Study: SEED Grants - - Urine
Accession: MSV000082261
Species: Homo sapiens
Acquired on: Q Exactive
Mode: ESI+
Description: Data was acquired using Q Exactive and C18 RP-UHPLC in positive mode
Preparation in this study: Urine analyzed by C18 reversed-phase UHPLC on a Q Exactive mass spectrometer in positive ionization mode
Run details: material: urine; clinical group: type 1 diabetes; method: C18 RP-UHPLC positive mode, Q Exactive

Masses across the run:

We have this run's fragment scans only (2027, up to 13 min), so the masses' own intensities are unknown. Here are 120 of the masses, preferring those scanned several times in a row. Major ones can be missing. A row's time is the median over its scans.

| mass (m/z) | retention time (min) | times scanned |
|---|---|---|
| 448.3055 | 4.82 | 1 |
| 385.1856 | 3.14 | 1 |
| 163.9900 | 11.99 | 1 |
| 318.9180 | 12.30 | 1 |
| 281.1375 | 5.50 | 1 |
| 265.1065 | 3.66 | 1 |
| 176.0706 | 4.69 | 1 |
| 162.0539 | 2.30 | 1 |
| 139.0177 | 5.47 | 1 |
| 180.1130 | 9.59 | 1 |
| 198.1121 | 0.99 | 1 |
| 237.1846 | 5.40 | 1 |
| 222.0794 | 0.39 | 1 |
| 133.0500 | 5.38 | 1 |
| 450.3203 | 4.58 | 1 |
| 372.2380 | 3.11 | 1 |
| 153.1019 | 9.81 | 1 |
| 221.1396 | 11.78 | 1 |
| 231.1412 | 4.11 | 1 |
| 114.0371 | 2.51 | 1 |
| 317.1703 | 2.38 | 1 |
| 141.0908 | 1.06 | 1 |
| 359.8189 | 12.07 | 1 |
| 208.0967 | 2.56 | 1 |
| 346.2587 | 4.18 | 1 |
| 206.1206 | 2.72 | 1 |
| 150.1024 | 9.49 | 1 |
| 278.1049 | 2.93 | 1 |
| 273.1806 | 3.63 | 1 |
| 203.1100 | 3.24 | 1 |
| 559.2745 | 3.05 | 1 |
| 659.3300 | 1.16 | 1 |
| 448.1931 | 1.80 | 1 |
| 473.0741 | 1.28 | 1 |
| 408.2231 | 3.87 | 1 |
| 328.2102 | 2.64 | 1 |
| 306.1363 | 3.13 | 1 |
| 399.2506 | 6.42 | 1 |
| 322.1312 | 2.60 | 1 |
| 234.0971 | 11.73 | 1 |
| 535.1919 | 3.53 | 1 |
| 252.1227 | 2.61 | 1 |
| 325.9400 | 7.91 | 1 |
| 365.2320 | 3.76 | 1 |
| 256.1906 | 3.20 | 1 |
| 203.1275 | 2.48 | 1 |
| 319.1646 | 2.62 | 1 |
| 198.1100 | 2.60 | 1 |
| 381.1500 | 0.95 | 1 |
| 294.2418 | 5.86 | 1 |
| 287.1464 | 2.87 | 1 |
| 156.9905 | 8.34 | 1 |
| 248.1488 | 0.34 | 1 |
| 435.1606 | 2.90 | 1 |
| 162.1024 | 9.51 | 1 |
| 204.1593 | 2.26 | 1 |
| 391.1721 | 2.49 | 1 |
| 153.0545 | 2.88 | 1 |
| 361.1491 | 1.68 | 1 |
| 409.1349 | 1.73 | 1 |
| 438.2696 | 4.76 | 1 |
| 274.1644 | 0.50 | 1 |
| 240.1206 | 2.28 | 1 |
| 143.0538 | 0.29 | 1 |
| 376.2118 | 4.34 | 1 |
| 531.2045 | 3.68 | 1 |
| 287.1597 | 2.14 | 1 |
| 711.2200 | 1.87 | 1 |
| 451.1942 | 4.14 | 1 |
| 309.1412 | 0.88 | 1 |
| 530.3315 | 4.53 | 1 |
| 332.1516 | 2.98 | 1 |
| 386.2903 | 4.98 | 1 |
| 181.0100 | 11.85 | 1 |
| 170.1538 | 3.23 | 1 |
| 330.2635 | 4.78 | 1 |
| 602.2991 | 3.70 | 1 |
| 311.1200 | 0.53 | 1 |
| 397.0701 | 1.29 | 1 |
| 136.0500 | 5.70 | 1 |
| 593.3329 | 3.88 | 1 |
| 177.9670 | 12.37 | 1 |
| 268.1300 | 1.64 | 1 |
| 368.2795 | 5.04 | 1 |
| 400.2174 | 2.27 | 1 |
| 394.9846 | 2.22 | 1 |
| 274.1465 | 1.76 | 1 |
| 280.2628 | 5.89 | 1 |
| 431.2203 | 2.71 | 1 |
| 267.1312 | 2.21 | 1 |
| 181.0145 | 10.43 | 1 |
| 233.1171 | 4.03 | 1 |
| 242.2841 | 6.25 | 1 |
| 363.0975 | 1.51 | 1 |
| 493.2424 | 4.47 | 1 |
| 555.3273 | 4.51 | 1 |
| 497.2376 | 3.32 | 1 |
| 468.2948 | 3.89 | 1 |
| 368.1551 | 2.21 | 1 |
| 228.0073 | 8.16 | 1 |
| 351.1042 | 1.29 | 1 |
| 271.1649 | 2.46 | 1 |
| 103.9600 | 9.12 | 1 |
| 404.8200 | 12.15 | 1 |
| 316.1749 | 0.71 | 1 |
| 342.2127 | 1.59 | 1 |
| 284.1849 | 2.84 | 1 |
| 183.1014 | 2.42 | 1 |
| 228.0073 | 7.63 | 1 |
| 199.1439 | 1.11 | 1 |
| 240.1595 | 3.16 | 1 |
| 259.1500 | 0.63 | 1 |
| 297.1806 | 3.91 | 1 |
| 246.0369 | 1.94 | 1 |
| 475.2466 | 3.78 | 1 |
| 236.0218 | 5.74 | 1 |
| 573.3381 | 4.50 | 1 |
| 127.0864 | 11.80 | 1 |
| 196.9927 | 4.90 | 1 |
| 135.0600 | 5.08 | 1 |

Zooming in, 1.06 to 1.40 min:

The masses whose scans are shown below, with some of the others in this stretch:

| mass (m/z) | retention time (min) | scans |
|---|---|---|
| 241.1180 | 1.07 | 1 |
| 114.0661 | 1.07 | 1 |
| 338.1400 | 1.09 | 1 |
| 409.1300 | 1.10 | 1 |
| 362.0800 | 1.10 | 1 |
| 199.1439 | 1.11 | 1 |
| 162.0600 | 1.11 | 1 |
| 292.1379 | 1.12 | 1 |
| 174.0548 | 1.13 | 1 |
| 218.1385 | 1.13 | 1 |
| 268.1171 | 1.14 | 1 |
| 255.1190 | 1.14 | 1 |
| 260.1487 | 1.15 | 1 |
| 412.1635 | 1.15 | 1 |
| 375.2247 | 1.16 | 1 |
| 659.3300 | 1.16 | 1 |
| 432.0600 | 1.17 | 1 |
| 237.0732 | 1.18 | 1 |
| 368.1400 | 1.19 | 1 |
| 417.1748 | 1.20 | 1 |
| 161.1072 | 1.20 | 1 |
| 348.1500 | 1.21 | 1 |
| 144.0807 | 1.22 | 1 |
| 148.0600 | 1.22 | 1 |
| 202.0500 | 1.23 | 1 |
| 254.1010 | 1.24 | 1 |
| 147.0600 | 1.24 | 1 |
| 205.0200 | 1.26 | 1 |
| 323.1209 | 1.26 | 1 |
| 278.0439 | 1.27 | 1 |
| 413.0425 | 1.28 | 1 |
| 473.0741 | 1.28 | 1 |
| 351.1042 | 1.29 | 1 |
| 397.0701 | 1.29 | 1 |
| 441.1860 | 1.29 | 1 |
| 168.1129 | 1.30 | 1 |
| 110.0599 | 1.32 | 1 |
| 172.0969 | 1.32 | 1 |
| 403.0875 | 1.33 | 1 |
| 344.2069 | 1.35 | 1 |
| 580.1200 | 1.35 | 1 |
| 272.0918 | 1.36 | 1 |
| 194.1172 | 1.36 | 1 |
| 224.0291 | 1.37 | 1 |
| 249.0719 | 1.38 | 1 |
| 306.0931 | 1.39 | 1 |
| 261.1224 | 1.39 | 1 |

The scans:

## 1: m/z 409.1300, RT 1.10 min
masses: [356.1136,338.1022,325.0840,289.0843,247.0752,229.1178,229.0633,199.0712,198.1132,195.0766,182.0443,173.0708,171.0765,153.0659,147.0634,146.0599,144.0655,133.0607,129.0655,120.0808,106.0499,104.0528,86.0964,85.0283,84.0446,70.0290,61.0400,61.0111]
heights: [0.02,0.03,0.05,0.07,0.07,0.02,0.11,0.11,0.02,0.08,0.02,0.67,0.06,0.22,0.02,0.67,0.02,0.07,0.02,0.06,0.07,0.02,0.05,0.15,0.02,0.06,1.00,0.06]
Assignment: Small ions: 171.0765 C7H11N2O3+, 153.0659 C7H9N2O2+, 120.0808 C8H10N+, 106.0499 C3H8NO3+, 85.0283 C4H5O2+, 70.0290 C3H4NO+. Formula: undetermined. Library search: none.

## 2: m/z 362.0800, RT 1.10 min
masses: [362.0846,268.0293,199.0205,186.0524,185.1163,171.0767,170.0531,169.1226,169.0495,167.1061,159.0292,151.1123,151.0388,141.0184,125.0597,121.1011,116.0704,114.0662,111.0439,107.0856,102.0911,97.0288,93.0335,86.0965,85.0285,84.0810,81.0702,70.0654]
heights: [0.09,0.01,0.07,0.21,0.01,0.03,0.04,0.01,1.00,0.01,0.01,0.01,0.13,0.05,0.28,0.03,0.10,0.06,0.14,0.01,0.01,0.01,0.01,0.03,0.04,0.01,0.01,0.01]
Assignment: Ranked ion formulas (unconfirmed): C16H16N3O5S+ 0.74. The first would be C16H15N3O5S as [M+H]+. If C16H16N3O5S+: fragments: 199.0205 C12H7OS+, 169.0495 C8H9O4+, 151.0388 C8H7O3+, 141.0184 C6H5O4+, 125.0597 C7H9O2+, 116.0704 C5H10NO2+, 114.0662 C4H8N3O+, 111.0439 C6H7O2+, 85.0285 C4H5O2+. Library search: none.

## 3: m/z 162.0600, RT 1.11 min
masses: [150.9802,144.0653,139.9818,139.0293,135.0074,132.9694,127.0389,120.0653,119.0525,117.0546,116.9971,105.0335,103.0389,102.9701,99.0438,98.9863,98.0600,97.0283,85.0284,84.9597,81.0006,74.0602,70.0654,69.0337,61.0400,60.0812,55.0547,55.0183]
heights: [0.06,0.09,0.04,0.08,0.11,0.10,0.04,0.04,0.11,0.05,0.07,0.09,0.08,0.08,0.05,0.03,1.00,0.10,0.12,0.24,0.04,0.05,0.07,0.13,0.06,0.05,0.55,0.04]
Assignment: Small ions: 98.0600 C5H8NO+, 85.0284 C4H5O2+, 74.0602 C3H8NO+, 70.0654 C4H8N+, 69.0337 C4H5O+, 60.0812 C3H10N+, 55.0547 C4H7+. Formula: undetermined. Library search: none.

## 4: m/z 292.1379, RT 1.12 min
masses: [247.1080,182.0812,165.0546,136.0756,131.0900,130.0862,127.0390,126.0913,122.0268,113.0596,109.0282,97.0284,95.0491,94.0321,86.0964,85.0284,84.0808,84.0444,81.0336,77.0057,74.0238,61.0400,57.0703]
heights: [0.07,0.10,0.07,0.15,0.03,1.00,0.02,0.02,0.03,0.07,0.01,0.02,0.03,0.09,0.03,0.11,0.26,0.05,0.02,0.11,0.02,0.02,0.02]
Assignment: Best ion formula, uncertain: C12H22NO7+. Confidence 0.77.
Fragment ions: m/z 182.0812 C9H12NO3+ | m/z 165.0546 C9H9O3+ | m/z 136.0756 C8H10NO+ | m/z 130.0862 C6H12NO2+ | m/z 113.0596 C6H9O2+ | m/z 85.0284 C4H5O2+ | m/z 84.0808 C5H10N+ | m/z 84.0444 C4H6NO+

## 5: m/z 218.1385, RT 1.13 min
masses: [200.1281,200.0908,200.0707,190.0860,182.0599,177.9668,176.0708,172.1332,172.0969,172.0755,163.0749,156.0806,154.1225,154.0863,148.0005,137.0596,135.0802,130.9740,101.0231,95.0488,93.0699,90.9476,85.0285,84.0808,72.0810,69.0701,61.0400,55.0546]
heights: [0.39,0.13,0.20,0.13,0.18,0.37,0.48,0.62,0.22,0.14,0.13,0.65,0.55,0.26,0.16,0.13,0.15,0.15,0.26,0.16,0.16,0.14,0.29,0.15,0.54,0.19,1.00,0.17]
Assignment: Composition C10H20NO4+; not identified further. Confidence 1.00. Class: Carboxylic acids and derivatives.
Fragment ions: m/z 200.1281 C10H18NO3+ (loss of H2O) | m/z 172.1332 C9H18NO2+ (loss of CH2O2) | m/z 172.0969 C8H14NO3+ (loss of C2H6O) | m/z 154.1225 C9H16NO+ (loss of CH2O2 + H2O) | m/z 154.0863 C8H12NO2+ | m/z 137.0596 C8H9O2+ | m/z 135.0802 C9H11O+ | m/z 101.0231 C4H5O3+ | m/z 95.0488 C6H7O+ | m/z 93.0699 C7H9+ | m/z 85.0285 C4H5O2+ | m/z 84.0808 C5H10N+ | m/z 72.0810 C4H10N+ | m/z 69.0701 C5H9+ | m/z 55.0546 C4H7+

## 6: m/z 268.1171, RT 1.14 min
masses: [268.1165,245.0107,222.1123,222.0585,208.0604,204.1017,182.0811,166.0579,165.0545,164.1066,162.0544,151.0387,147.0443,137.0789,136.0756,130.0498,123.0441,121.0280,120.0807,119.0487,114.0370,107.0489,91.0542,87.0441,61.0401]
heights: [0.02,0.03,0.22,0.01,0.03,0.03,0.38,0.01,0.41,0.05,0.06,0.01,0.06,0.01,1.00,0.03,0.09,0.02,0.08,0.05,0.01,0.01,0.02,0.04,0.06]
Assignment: Tentatively O=C(CCCO)NC(Cc1ccc(O)cc1)C(=O)O or a related isomer (C13H17NO5, [M+H]+). Confidence 0.51. Class: Carboxylic acids and derivatives.
Fragment ions: m/z 268.1165 precursor | m/z 222.1123 C12H16NO3+ (loss of CH2O2) | m/z 182.0811 C9H12NO3+ (loss of C4H6O2) | m/z 165.0545 C9H9O3+ | m/z 164.1066 C10H14NO+ | m/z 162.0544 C9H8NO2+ | m/z 147.0443 C9H7O2+ | m/z 136.0756 C8H10NO+ | m/z 123.0441 C7H7O2+ | m/z 120.0807 C8H10N+ | m/z 119.0487 C8H7O+ | m/z 87.0441 C4H7O2+

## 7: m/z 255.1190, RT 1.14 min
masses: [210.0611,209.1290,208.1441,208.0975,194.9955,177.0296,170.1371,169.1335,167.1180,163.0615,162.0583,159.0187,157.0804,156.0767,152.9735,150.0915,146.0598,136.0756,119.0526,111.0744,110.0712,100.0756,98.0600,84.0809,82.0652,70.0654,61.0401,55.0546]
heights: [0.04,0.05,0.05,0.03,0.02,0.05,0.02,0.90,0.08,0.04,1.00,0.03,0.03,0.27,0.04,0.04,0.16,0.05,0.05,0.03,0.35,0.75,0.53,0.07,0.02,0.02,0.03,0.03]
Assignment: Small ions: 156.0767 C6H10N3O2+, 110.0712 C5H8N3+. Often a marker: 110.0712 (histidine immonium); isomers are possible. Ranked ion formulas (unconfirmed): C9H23N2O2S2+ 0.31. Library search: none.

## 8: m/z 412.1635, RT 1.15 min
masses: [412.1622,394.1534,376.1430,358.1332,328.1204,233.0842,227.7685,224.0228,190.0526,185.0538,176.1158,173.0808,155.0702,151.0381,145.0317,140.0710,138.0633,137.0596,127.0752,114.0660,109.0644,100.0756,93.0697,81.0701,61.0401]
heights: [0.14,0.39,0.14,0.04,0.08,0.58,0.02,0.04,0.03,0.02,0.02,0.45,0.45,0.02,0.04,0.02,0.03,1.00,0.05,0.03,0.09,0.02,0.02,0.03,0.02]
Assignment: Mass differences fit H2O to 394.1534, 2 H2O to 376.1430. Small ions: 155.0702 C8H11O3+. Formula: undetermined. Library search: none.

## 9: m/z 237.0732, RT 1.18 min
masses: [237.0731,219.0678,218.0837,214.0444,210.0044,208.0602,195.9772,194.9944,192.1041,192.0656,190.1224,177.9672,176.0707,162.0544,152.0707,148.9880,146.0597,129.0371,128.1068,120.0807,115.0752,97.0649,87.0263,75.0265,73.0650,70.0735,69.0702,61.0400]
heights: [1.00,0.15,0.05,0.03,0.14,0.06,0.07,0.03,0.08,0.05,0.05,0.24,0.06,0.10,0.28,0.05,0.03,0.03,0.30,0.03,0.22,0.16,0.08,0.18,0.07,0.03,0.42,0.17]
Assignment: Composition C10H14NaO5+; not identified further. This ion alone may not settle the call.

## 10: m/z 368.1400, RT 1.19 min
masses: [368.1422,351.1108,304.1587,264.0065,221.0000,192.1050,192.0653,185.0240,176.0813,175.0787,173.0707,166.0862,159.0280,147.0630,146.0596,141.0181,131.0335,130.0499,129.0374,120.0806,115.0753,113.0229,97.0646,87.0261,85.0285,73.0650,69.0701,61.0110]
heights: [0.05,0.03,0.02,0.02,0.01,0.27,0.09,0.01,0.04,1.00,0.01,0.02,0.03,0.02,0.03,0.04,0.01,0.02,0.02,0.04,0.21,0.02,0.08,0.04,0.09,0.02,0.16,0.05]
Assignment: Small ions: 115.0753 C6H11O2+, 97.0646 C6H9O+, 85.0285 C4H5O2+, 69.0701 C5H9+. Formula: undetermined. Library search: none.

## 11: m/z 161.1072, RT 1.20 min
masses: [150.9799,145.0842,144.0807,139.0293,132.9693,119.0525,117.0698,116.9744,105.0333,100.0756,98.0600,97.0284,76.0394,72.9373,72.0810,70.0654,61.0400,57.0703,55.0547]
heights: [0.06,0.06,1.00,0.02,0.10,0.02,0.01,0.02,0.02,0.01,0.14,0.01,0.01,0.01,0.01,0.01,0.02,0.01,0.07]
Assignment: Ion C10H13N2+, likely [M+H]+ of C10H12N2; structure open. Confidence 0.73.
Fragment ions: m/z 144.0807 C10H10N+ (loss of NH3) | m/z 55.0547 C4H7+
Possible structures for C10H12N2 [M+H]+ (probability): Tryptamine, NCCc1c[nH]c2ccccc12, p=17% | (2-methyl-3H-indol-5-yl)methanamine, CC1=Nc2ccc(CN)cc2C1, p=5% | not listed, p=78%

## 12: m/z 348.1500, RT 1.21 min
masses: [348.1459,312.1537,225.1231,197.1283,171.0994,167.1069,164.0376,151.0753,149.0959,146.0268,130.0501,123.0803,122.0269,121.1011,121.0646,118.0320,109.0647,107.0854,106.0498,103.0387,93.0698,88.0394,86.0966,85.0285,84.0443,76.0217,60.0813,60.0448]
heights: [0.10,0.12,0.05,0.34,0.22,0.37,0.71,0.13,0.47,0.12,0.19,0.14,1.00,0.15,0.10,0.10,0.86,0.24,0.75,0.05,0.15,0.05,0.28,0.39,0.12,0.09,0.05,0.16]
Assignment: Small ions: 130.0501 C5H8NO3+, 123.0803 C8H11O+, 121.1011 C9H13+, 121.0646 C8H9O+, 109.0647 C7H9O+, 107.0854 C8H11+, 106.0498 C3H8NO3+, 93.0698 C7H9+, 88.0394 C3H6NO2+, 86.0966 C5H12N+, 85.0285 C4H5O2+, 84.0443 C4H6NO+, 60.0813 C3H10N+, 60.0448 C2H6NO+. Often a marker: 86.0966 (leucine or isoleucine immonium), 85.0285 (the acylcarnitine marker); isomers are possible. Formula: undetermined. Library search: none.

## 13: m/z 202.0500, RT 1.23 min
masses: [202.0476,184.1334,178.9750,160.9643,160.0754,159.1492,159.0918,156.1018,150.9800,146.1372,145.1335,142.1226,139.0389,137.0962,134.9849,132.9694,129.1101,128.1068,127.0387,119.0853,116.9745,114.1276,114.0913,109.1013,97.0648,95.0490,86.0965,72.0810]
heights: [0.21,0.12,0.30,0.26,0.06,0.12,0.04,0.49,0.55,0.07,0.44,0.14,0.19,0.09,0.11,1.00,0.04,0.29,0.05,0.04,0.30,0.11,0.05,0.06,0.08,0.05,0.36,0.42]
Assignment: Formula: undetermined. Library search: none.

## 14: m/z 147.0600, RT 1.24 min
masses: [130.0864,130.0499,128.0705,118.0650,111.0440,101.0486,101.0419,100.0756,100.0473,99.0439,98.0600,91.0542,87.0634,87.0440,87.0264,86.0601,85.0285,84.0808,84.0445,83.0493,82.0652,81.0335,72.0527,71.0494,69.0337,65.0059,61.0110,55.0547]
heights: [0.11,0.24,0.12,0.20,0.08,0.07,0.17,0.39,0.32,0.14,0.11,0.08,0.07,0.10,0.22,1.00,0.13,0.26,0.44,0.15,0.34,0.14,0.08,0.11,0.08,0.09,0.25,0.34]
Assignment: Small ions: 100.0756 C5H10NO+, 98.0600 C5H8NO+, 86.0601 C4H8NO+, 84.0808 C5H10N+, 84.0445 C4H6NO+, 83.0493 C5H7O+, 82.0652 C5H8N+, 71.0494 C4H7O+, 69.0337 C4H5O+, 55.0547 C4H7+. Often a marker: 84.0808 (lysine or pipecolate immonium), 84.0445 (glutamate or glutamine fragment); isomers are possible. Formula: undetermined. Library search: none.

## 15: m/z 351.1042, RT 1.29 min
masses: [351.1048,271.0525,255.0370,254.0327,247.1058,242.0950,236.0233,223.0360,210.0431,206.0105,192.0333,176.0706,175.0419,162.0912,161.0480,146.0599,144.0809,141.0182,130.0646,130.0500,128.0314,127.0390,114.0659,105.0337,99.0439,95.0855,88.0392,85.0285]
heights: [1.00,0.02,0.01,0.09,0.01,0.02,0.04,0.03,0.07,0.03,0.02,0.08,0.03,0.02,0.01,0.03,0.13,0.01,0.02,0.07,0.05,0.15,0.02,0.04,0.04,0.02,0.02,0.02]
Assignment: Composition C15H20NaO8+; not identified further. This ion alone may not settle the call.

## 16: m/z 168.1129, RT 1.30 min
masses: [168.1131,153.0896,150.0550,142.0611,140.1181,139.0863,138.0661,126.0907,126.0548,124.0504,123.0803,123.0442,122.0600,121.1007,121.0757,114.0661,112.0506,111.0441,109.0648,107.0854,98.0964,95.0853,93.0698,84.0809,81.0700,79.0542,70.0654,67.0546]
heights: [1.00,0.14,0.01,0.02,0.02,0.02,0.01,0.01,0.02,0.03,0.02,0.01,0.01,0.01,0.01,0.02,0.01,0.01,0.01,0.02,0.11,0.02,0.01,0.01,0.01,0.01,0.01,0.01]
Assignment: Ion C8H14N3O+, likely [M+H]+ of C8H13N3O; structure open. Confidence 0.86.
Fragment ions: m/z 168.1131 precursor | m/z 153.0896 C7H11N3O+• | m/z 140.1181 C7H14N3+ (loss of CO) | m/z 139.0863 C7H11N2O+ (loss of CH3N) | m/z 138.0661 C6H8N3O+ (loss of C2H6) | m/z 126.0907 C7H12NO+ (loss of CH2N2) | m/z 124.0504 C5H6N3O+ (loss of C3H8) | m/z 122.0600 C7H8NO+ (loss of CH6N2) | m/z 121.0757 C7H9N2+ (loss of CH5NO) | m/z 114.0661 C4H8N3O+ (loss of C4H6) | m/z 112.0506 C4H6N3O+ (loss of C4H8) | m/z 109.0648 C7H9O+ (loss of CH5N3) | m/z 98.0964 C6H12N+ (loss of C2H2N2O) | m/z 95.0853 C7H11+ (loss of CH3N3O) | m/z 93.0698 C7H9+ (loss of CH5N3O) | m/z 84.0809 C5H10N+ (loss of C3H4N2O) | m/z 81.0700 C6H9+ (loss of C2H5N3O) | m/z 79.0542 C6H7+ (loss of C2H7N3O) | m/z 70.0654 C4H8N+ (loss of C4H6N2O) | m/z 67.0546 C5H7+

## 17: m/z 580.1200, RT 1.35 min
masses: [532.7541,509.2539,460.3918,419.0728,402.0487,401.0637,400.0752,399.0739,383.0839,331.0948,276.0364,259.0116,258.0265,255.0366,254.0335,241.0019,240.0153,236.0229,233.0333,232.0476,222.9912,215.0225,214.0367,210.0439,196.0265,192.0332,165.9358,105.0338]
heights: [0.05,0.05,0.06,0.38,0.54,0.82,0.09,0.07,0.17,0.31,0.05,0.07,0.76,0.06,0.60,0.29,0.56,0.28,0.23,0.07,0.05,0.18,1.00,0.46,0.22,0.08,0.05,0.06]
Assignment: Ranked ion formulas (unconfirmed): C28H26N3O7S2+ 0.11. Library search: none.

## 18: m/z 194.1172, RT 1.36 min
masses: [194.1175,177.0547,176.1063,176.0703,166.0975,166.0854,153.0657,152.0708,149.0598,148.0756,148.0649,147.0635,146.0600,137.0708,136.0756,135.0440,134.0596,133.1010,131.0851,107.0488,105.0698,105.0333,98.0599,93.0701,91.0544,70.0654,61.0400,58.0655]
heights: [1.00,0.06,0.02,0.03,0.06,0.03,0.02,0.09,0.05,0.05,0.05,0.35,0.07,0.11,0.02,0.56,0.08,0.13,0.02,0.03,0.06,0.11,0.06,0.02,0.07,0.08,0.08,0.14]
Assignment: Ion C11H16NO2+, likely [M+H]+ of C11H15NO2; structure open. Confidence 0.77.
Fragment ions: m/z 194.1175 precursor | m/z 176.1063 C11H14NO+ (loss of H2O) | m/z 166.0854 C9H12NO2+ (loss of C2H4) | m/z 152.0708 C8H10NO2+ (loss of C3H6) | m/z 149.0598 C9H9O2+ (loss of C2H7N) | m/z 148.0756 C9H10NO+ (loss of C2H6O) | m/z 146.0600 C9H8NO+ | m/z 136.0756 C8H10NO+ (loss of C3H6O) | m/z 135.0440 C8H7O2+ (loss of C3H9N) | m/z 134.0596 C8H8NO+ (loss of C3H8O) | m/z 133.1010 C10H13+ (loss of CH3NO2) | m/z 131.0851 C10H11+ (loss of CH5NO2) | m/z 107.0488 C7H7O+ (loss of C4H9NO) | m/z 105.0698 C8H9+ (loss of C3H7NO2) | m/z 105.0333 C7H5O+ (loss of C4H11NO) | m/z 98.0599 C5H8NO+ (loss of C6H8O) | m/z 93.0701 C7H9+ | m/z 91.0544 C7H7+ | m/z 70.0654 C4H8N+ | m/z 58.0655 C3H8N+

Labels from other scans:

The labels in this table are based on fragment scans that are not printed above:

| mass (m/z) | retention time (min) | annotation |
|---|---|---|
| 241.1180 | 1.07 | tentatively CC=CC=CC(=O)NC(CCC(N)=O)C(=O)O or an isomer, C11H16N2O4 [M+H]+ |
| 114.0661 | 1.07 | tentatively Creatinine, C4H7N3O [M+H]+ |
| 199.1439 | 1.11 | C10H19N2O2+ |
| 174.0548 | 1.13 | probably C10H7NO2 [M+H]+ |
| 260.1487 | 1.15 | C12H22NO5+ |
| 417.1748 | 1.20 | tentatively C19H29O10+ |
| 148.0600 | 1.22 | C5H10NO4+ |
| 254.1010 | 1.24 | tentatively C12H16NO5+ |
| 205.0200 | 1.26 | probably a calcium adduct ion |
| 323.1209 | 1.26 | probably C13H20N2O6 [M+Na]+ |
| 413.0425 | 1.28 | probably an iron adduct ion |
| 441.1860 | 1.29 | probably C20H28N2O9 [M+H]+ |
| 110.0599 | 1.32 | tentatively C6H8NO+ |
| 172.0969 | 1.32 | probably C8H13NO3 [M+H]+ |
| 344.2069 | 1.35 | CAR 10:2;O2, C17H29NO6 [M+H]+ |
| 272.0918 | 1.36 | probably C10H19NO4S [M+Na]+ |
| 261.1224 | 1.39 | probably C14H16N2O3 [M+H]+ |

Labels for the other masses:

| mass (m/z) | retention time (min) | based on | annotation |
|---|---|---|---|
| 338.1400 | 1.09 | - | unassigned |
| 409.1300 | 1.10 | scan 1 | unassigned |
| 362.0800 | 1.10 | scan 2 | unassigned |
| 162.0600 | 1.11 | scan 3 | unassigned |
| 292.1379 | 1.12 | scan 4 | tentatively C12H22NO7+ |
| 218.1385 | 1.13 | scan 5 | C10H20NO4+ |
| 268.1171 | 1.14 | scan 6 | tentatively O=C(CCCO)NC(Cc1ccc(O)cc1)C(=O)O or an isomer, C13H17NO5 [M+H]+ |
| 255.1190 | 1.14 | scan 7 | unassigned |
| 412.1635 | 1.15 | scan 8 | unassigned |
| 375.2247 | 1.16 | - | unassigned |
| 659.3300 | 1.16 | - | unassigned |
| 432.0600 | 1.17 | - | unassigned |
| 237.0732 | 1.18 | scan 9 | probably C10H14NaO5+ |
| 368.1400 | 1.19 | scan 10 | unassigned |
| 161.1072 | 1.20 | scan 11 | probably C10H12N2 [M+H]+ |
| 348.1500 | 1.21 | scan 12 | unassigned |
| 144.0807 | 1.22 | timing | probably [M+H-NH3]+ of the molecule that gives 161.1072 (C10H12N2) |
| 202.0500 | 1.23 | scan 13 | unassigned |
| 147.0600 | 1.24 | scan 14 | unassigned |
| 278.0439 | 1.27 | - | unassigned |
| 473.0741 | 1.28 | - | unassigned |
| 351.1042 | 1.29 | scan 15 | probably C15H20NaO8+ |
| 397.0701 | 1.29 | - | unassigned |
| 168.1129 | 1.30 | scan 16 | probably C8H13N3O [M+H]+ |
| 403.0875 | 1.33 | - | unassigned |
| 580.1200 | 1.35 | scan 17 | unassigned |
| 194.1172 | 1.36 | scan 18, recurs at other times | probably C11H15NO2 [M+H]+ (perhaps background, or a peak's tail) |
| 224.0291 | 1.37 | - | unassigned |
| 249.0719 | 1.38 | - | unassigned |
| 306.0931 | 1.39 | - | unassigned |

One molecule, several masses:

- At 1.20 min, 2 masses probably come from one molecule, C10H12N2: 161.1072 [M+H]+ and 144.0807 [M+H-NH3]+.